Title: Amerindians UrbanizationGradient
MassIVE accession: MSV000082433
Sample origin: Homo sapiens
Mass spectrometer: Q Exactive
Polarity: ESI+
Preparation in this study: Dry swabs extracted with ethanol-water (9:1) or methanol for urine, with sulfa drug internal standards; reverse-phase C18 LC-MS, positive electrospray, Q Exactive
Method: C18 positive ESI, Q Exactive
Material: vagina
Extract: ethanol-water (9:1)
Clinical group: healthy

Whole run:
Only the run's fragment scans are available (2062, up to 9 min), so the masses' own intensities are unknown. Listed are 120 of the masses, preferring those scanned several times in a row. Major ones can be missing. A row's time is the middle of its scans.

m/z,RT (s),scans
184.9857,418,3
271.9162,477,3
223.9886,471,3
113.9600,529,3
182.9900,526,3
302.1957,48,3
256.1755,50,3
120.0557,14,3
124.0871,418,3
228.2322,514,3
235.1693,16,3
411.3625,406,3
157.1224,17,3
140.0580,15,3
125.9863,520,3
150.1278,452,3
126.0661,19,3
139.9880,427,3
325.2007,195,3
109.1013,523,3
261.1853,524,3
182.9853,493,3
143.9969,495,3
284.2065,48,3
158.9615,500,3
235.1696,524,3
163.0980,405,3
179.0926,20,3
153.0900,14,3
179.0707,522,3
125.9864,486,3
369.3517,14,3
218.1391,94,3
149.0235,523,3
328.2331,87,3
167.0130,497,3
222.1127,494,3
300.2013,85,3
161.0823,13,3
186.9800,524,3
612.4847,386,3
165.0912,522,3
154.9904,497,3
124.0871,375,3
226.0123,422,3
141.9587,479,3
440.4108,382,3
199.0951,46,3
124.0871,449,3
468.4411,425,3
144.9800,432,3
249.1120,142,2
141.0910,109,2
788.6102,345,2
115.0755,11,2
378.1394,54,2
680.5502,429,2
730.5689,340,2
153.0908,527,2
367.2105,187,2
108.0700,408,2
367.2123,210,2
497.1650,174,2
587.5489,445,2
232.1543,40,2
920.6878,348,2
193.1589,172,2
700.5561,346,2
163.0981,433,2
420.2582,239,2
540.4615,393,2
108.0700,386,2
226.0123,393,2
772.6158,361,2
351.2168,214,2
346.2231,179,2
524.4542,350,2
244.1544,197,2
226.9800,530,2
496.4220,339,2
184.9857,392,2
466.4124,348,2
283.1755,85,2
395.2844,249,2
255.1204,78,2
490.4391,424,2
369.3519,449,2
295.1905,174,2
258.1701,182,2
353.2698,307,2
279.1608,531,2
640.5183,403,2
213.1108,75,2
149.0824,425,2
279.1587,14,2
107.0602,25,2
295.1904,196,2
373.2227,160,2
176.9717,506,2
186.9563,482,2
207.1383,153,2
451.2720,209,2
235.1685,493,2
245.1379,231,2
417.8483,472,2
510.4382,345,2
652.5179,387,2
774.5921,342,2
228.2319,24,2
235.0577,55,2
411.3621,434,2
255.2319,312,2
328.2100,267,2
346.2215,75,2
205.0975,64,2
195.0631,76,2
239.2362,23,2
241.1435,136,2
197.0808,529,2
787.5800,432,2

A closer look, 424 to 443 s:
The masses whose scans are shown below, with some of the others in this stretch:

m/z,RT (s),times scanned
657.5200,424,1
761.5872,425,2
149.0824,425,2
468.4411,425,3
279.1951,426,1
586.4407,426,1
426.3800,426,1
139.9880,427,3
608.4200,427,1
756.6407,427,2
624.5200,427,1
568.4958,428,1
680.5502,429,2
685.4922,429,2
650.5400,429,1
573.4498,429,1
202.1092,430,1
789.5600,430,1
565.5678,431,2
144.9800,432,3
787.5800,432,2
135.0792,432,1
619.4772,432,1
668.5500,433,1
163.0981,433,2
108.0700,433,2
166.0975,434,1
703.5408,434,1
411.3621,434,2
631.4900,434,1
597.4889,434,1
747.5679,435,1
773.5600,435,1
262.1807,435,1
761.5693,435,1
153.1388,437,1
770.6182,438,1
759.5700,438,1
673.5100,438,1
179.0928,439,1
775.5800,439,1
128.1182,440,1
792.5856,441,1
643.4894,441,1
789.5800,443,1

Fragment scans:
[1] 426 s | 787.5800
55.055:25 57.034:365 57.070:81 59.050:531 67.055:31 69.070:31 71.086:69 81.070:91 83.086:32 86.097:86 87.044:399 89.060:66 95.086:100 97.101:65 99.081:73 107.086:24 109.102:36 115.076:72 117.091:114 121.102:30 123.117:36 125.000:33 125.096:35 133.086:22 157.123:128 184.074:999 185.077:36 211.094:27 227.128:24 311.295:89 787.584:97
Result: By mass alone: 115.076 C6H11O2+, 97.101 C7H13+, 95.086 C7H11+, 89.060 C4H9O2+, 87.044 C4H7O2+, 86.097 C5H12N+, 81.070 C6H9+, 71.086 C5H11+, 59.050 C3H7O+, 57.070 C4H9+, 57.034 C3H5O+.

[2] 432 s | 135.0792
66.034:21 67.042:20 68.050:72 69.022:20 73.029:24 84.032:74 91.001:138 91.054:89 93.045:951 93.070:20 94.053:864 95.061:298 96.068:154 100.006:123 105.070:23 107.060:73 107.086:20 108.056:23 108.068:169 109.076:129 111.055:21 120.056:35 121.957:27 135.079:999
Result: Neutral losses: HCN to 108.068. By mass alone: 107.060 C6H7N2+, 95.061 C5H7N2+, 93.045 C5H5N2+, 91.054 C7H7+, 68.050 C4H6N+.

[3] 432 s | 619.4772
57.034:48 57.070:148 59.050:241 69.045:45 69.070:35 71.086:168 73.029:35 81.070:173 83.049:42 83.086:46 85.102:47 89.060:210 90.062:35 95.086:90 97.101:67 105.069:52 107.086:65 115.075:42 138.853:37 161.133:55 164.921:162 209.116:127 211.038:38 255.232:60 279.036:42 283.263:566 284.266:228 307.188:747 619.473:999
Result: By mass alone: 161.133 C12H17+, 107.086 C8H11+, 105.069 C8H9+, 97.101 C7H13+, 95.086 C7H11+, 89.060 C4H9O2+, 85.102 C6H13+, 83.086 C6H11+, 81.070 C6H9+, 71.086 C5H11+, 69.045 C3H5N2+, 59.050 C3H7O+, 57.070 C4H9+, 57.034 C3H5O+.

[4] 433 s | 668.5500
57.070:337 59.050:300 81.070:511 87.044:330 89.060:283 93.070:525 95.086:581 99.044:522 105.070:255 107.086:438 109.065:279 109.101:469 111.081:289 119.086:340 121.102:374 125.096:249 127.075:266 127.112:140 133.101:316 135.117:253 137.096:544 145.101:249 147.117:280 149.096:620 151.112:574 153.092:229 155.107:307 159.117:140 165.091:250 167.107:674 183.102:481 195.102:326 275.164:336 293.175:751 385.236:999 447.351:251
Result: By mass alone: 159.117 C12H15+, 151.112 C10H15O+, 147.117 C11H15+, 145.101 C11H13+, 137.096 C9H13O+, 135.117 C10H15+, 133.101 C10H13+, 119.086 C9H11+, 109.101 C8H13+, 107.086 C8H11+, 105.070 C8H9+, 95.086 C7H11+, 93.070 C7H9+, 89.060 C4H9O2+, 87.044 C4H7O2+, 81.070 C6H9+, 59.050 C3H7O+, 57.070 C4H9+.

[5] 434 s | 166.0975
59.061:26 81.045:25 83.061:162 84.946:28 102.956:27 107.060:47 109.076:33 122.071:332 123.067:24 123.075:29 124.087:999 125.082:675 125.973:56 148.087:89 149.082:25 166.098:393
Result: C8H12N3O+; most likely C8H11N3O as [M+H]+. No structure assigned. Estimated probability 0.87.
Possible structures for C8H11N3O [M+H]+ (probability):
N-[(2-methylpyrimidin-4-yl)methyl]acetamide, CC(=O)NCc1ccnc(C)n1, p=0.05
CC(=O)Cc1cnc(C)nc1N (in silico), p=0.05
Cc1ncc(CCC=O)c(N)n1 (in silico), p=0.03
other, p=0.87
Fragment ions:
m/z 166.098 C8H12N3O+ precursor
m/z 148.087 C8H10N3+ (H2O lost)
m/z 124.087 C6H10N3+ (C2H2O lost)
m/z 122.071 C6H8N3+ (C2H4O lost)
m/z 107.060 C6H7N2+ (C2H5NO lost)
m/z 83.061 C4H7N2+ (C4H5NO lost)

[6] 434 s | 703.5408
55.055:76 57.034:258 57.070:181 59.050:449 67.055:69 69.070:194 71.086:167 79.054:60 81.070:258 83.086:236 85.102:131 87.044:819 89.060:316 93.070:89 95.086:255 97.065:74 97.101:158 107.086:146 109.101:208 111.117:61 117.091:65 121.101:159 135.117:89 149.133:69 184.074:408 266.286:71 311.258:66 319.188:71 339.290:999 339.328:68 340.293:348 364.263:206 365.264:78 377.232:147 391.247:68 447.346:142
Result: By mass alone: 149.133 C11H17+, 135.117 C10H15+, 111.117 C8H15+, 109.101 C8H13+, 107.086 C8H11+, 97.101 C7H13+, 97.065 C6H9O+, 95.086 C7H11+, 93.070 C7H9+, 89.060 C4H9O2+, 87.044 C4H7O2+, 85.102 C6H13+, 83.086 C6H11+, 81.070 C6H9+, 79.054 C6H7+, 71.086 C5H11+, 69.070 C5H9+, 67.055 C5H7+, 59.050 C3H7O+, 57.070 C4H9+, 57.034 C3H5O+, 55.055 C4H7+. Candidate ion formulas, none certain: C38H76N2O7P+, score 0.19; C45H71N2O4+, score 0.13.

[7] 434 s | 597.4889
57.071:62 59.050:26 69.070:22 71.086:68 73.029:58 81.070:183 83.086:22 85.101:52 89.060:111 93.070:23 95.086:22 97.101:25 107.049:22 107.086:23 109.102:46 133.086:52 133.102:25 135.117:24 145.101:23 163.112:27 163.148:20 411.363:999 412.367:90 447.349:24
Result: Candidate ion formulas, none certain: C39H65O4+, score 0.84. Top candidate: [M+H]+ of C39H64O4. Assuming C39H65O4+: peaks explained: 411.363 C29H47O+, 109.102 C8H13+, 85.101 C6H13+, 81.070 C6H9+, 73.029 C3H5O2+, 71.086 C5H11+, 57.071 C4H9+.

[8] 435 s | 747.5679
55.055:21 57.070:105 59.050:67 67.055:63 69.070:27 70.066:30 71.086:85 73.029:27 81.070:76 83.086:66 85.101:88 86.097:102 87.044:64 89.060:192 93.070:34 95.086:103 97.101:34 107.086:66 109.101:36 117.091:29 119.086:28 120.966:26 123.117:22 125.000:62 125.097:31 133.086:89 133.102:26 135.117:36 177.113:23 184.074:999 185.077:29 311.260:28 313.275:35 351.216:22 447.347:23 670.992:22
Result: By mass alone: 133.086 C6H13O3+, 107.086 C8H11+, 95.086 C7H11+, 89.060 C4H9O2+, 87.044 C4H7O2+, 86.097 C5H12N+, 85.101 C6H13+, 83.086 C6H11+, 81.070 C6H9+, 71.086 C5H11+, 67.055 C5H7+, 59.050 C3H7O+, 57.070 C4H9+.

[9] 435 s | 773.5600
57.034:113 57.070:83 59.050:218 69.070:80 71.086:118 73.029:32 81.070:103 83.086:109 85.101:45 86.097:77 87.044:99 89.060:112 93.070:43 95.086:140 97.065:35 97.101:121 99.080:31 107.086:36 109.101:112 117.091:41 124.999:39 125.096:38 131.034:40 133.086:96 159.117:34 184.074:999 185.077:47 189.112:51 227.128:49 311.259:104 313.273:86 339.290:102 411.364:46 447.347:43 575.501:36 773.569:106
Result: By mass alone: 109.101 C8H13+, 97.101 C7H13+, 95.086 C7H11+, 89.060 C4H9O2+, 87.044 C4H7O2+, 86.097 C5H12N+, 83.086 C6H11+, 81.070 C6H9+, 71.086 C5H11+, 69.070 C5H9+, 59.050 C3H7O+, 57.070 C4H9+, 57.034 C3H5O+.

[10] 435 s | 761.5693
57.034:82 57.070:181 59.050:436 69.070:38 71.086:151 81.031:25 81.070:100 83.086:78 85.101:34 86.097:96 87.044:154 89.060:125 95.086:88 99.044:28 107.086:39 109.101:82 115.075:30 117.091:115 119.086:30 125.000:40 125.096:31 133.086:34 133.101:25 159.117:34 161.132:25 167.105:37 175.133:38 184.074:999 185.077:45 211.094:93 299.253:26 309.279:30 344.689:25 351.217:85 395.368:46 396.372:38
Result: By mass alone: 109.101 C8H13+, 95.086 C7H11+, 89.060 C4H9O2+, 87.044 C4H7O2+, 86.097 C5H12N+, 83.086 C6H11+, 81.070 C6H9+, 71.086 C5H11+, 59.050 C3H7O+, 57.070 C4H9+, 57.034 C3H5O+.

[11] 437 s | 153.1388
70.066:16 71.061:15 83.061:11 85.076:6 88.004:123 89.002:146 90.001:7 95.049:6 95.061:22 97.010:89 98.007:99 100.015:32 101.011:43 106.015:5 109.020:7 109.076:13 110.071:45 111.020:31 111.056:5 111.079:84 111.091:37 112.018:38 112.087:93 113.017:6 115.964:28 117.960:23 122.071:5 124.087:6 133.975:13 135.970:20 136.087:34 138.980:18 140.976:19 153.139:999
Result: Ion formula probably C9H17N2+. Another ion of the same compound would help confirm this.

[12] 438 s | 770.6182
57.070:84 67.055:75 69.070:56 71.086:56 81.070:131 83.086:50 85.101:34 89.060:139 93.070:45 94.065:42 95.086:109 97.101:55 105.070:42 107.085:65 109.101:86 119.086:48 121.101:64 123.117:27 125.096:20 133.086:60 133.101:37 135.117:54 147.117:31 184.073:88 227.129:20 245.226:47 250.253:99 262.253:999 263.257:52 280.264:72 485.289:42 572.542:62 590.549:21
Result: C44H84NO9+; most likely C44H83NO9 as [M+H]+. No structure assigned. Estimated probability 0.85.
Fragment ions:
m/z 572.542 C38H70NO2+
m/z 280.264 C18H34NO+
m/z 262.253 C18H32N+
m/z 250.253 C17H32N+
m/z 245.226 C18H29+
m/z 135.117 C10H15+
m/z 119.086 C9H11+
m/z 109.101 C8H13+
m/z 107.085 C8H11+
m/z 105.070 C8H9+
m/z 97.101 C7H13+
m/z 95.086 C7H11+
m/z 94.065 C6H8N+
m/z 93.070 C7H9+
m/z 83.086 C6H11+
m/z 81.070 C6H9+
m/z 71.086 C5H11+
m/z 69.070 C5H9+
m/z 67.055 C5H7+
m/z 57.070 C4H9+

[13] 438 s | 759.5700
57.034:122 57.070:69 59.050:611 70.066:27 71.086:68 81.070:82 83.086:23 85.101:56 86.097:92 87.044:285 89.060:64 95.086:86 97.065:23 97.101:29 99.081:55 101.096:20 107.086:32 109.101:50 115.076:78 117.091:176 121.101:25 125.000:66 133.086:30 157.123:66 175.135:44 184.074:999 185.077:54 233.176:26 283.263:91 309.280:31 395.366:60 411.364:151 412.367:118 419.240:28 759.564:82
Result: By mass alone: 157.123 C9H17O2+, 117.091 C6H13O2+, 95.086 C7H11+, 89.060 C4H9O2+, 87.044 C4H7O2+, 86.097 C5H12N+, 85.101 C6H13+, 81.070 C6H9+, 71.086 C5H11+, 59.050 C3H7O+, 57.070 C4H9+, 57.034 C3H5O+.

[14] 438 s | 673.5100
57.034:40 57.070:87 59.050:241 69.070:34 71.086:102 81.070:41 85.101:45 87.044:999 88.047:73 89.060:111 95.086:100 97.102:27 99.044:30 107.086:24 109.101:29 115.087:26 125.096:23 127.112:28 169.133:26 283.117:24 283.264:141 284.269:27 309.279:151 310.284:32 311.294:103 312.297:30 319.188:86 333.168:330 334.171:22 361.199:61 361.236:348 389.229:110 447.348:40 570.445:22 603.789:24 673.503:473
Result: By mass alone: 95.086 C7H11+, 89.060 C4H9O2+, 87.044 C4H7O2+, 71.086 C5H11+, 59.050 C3H7O+, 57.070 C4H9+.

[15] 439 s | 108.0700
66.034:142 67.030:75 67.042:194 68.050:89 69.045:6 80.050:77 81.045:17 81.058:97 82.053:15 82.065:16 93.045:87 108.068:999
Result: By mass alone: 93.045 C5H5N2+, 81.045 C4H5N2+, 80.050 C5H6N+, 68.050 C4H6N+, 67.030 C3H3N2+, 66.034 C4H4N+.

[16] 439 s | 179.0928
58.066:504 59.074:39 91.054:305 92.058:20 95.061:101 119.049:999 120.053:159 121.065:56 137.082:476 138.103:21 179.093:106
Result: Composition C8H11N4O+; not identified further. Estimated probability 0.99.
Fragment ions:
m/z 179.093 C8H11N4O+ precursor
m/z 137.082 C6H9N4+ (C2H2O lost)
m/z 95.061 C5H7N2+ (C3H4N2O lost)
m/z 58.066 C3H8N+

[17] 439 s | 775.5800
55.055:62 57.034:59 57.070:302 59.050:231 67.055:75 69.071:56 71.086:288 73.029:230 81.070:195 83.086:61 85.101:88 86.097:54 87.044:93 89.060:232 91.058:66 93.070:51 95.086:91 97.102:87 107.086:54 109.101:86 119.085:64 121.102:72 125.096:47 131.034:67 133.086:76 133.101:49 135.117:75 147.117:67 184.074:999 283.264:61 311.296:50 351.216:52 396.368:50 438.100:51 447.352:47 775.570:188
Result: By mass alone: 147.117 C11H15+, 135.117 C10H15+, 133.086 C6H13O3+, 119.085 C9H11+, 109.101 C8H13+, 107.086 C8H11+, 97.102 C7H13+, 95.086 C7H11+, 93.070 C7H9+, 89.060 C4H9O2+, 87.044 C4H7O2+, 86.097 C5H12N+, 85.101 C6H13+, 83.086 C6H11+, 81.070 C6H9+, 73.029 C3H5O2+, 71.086 C5H11+, 69.071 C5H9+, 67.055 C5H7+, 59.050 C3H7O+, 57.070 C4H9+, 57.034 C3H5O+, 55.055 C4H7+.

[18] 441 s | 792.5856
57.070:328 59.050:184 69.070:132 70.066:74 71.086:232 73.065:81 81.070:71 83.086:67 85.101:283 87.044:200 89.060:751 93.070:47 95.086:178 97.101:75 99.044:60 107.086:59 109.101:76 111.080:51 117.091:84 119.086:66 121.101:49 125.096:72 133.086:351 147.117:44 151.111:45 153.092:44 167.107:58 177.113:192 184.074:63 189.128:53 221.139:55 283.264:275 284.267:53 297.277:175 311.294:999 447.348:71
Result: Ion formula probably C46H83NO7P+. A better scan would help confirm this. Estimated probability 0.51.
Fragment ions:
m/z 447.348 C28H47O4+
m/z 311.294 C20H39O2+
m/z 283.264 C18H35O2+
m/z 189.128 C13H17O+
m/z 184.074 C5H15NO4P+
m/z 167.107 C10H15O2+
m/z 153.092 C9H13O2+
m/z 151.111 C10H15O+
m/z 147.117 C11H15+
m/z 125.096 C8H13O+
m/z 119.086 C9H11+
m/z 117.091 C6H13O2+
m/z 111.080 C7H11O+
m/z 109.101 C8H13+
m/z 107.086 C8H11+
m/z 99.044 C5H7O2+
m/z 97.101 C7H13+
m/z 95.086 C7H11+
m/z 93.070 C7H9+
m/z 87.044 C4H7O2+
m/z 85.101 C6H13+
m/z 83.086 C6H11+
m/z 81.070 C6H9+
m/z 73.065 C4H9O+
m/z 71.086 C5H11+
m/z 70.066 C4H8N+
m/z 69.070 C5H9+
m/z 59.050 C3H7O+
m/z 57.070 C4H9+

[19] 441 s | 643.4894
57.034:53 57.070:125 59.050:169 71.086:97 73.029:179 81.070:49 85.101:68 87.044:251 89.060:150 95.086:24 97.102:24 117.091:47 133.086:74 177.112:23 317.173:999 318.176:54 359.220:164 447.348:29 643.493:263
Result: By mass alone: 133.086 C6H13O3+, 89.060 C4H9O2+, 87.044 C4H7O2+, 85.101 C6H13+, 73.029 C3H5O2+, 71.086 C5H11+, 59.050 C3H7O+, 57.070 C4H9+, 57.034 C3H5O+.

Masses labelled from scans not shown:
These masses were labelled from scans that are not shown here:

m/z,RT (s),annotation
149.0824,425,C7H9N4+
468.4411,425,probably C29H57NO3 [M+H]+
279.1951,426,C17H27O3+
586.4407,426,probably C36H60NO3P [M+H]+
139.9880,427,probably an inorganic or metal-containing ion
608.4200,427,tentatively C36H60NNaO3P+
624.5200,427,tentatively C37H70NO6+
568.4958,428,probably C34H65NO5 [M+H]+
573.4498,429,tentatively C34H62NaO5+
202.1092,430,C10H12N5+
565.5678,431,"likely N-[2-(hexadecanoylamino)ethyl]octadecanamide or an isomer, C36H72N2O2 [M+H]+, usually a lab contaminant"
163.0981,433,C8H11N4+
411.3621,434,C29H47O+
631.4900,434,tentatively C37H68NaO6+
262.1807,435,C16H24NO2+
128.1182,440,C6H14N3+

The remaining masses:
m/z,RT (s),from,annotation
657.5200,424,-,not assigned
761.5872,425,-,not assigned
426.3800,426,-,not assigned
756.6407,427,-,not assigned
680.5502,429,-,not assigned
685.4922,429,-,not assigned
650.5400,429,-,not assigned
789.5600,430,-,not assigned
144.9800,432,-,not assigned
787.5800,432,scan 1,not assigned
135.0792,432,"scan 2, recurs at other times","not assigned (perhaps background, or a peak's tail)"
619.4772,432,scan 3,not assigned
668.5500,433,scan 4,not assigned
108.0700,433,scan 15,not assigned
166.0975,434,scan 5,probably C8H11N3O [M+H]+
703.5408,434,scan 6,not assigned
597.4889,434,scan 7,not assigned
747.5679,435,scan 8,not assigned
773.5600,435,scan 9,not assigned
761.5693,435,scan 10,not assigned
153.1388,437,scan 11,tentatively C9H17N2+
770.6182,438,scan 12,probably C44H83NO9 [M+H]+
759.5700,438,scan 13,not assigned
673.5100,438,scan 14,not assigned
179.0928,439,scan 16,C8H11N4O+
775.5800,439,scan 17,not assigned
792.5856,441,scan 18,tentatively C46H83NO7P+
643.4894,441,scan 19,not assigned
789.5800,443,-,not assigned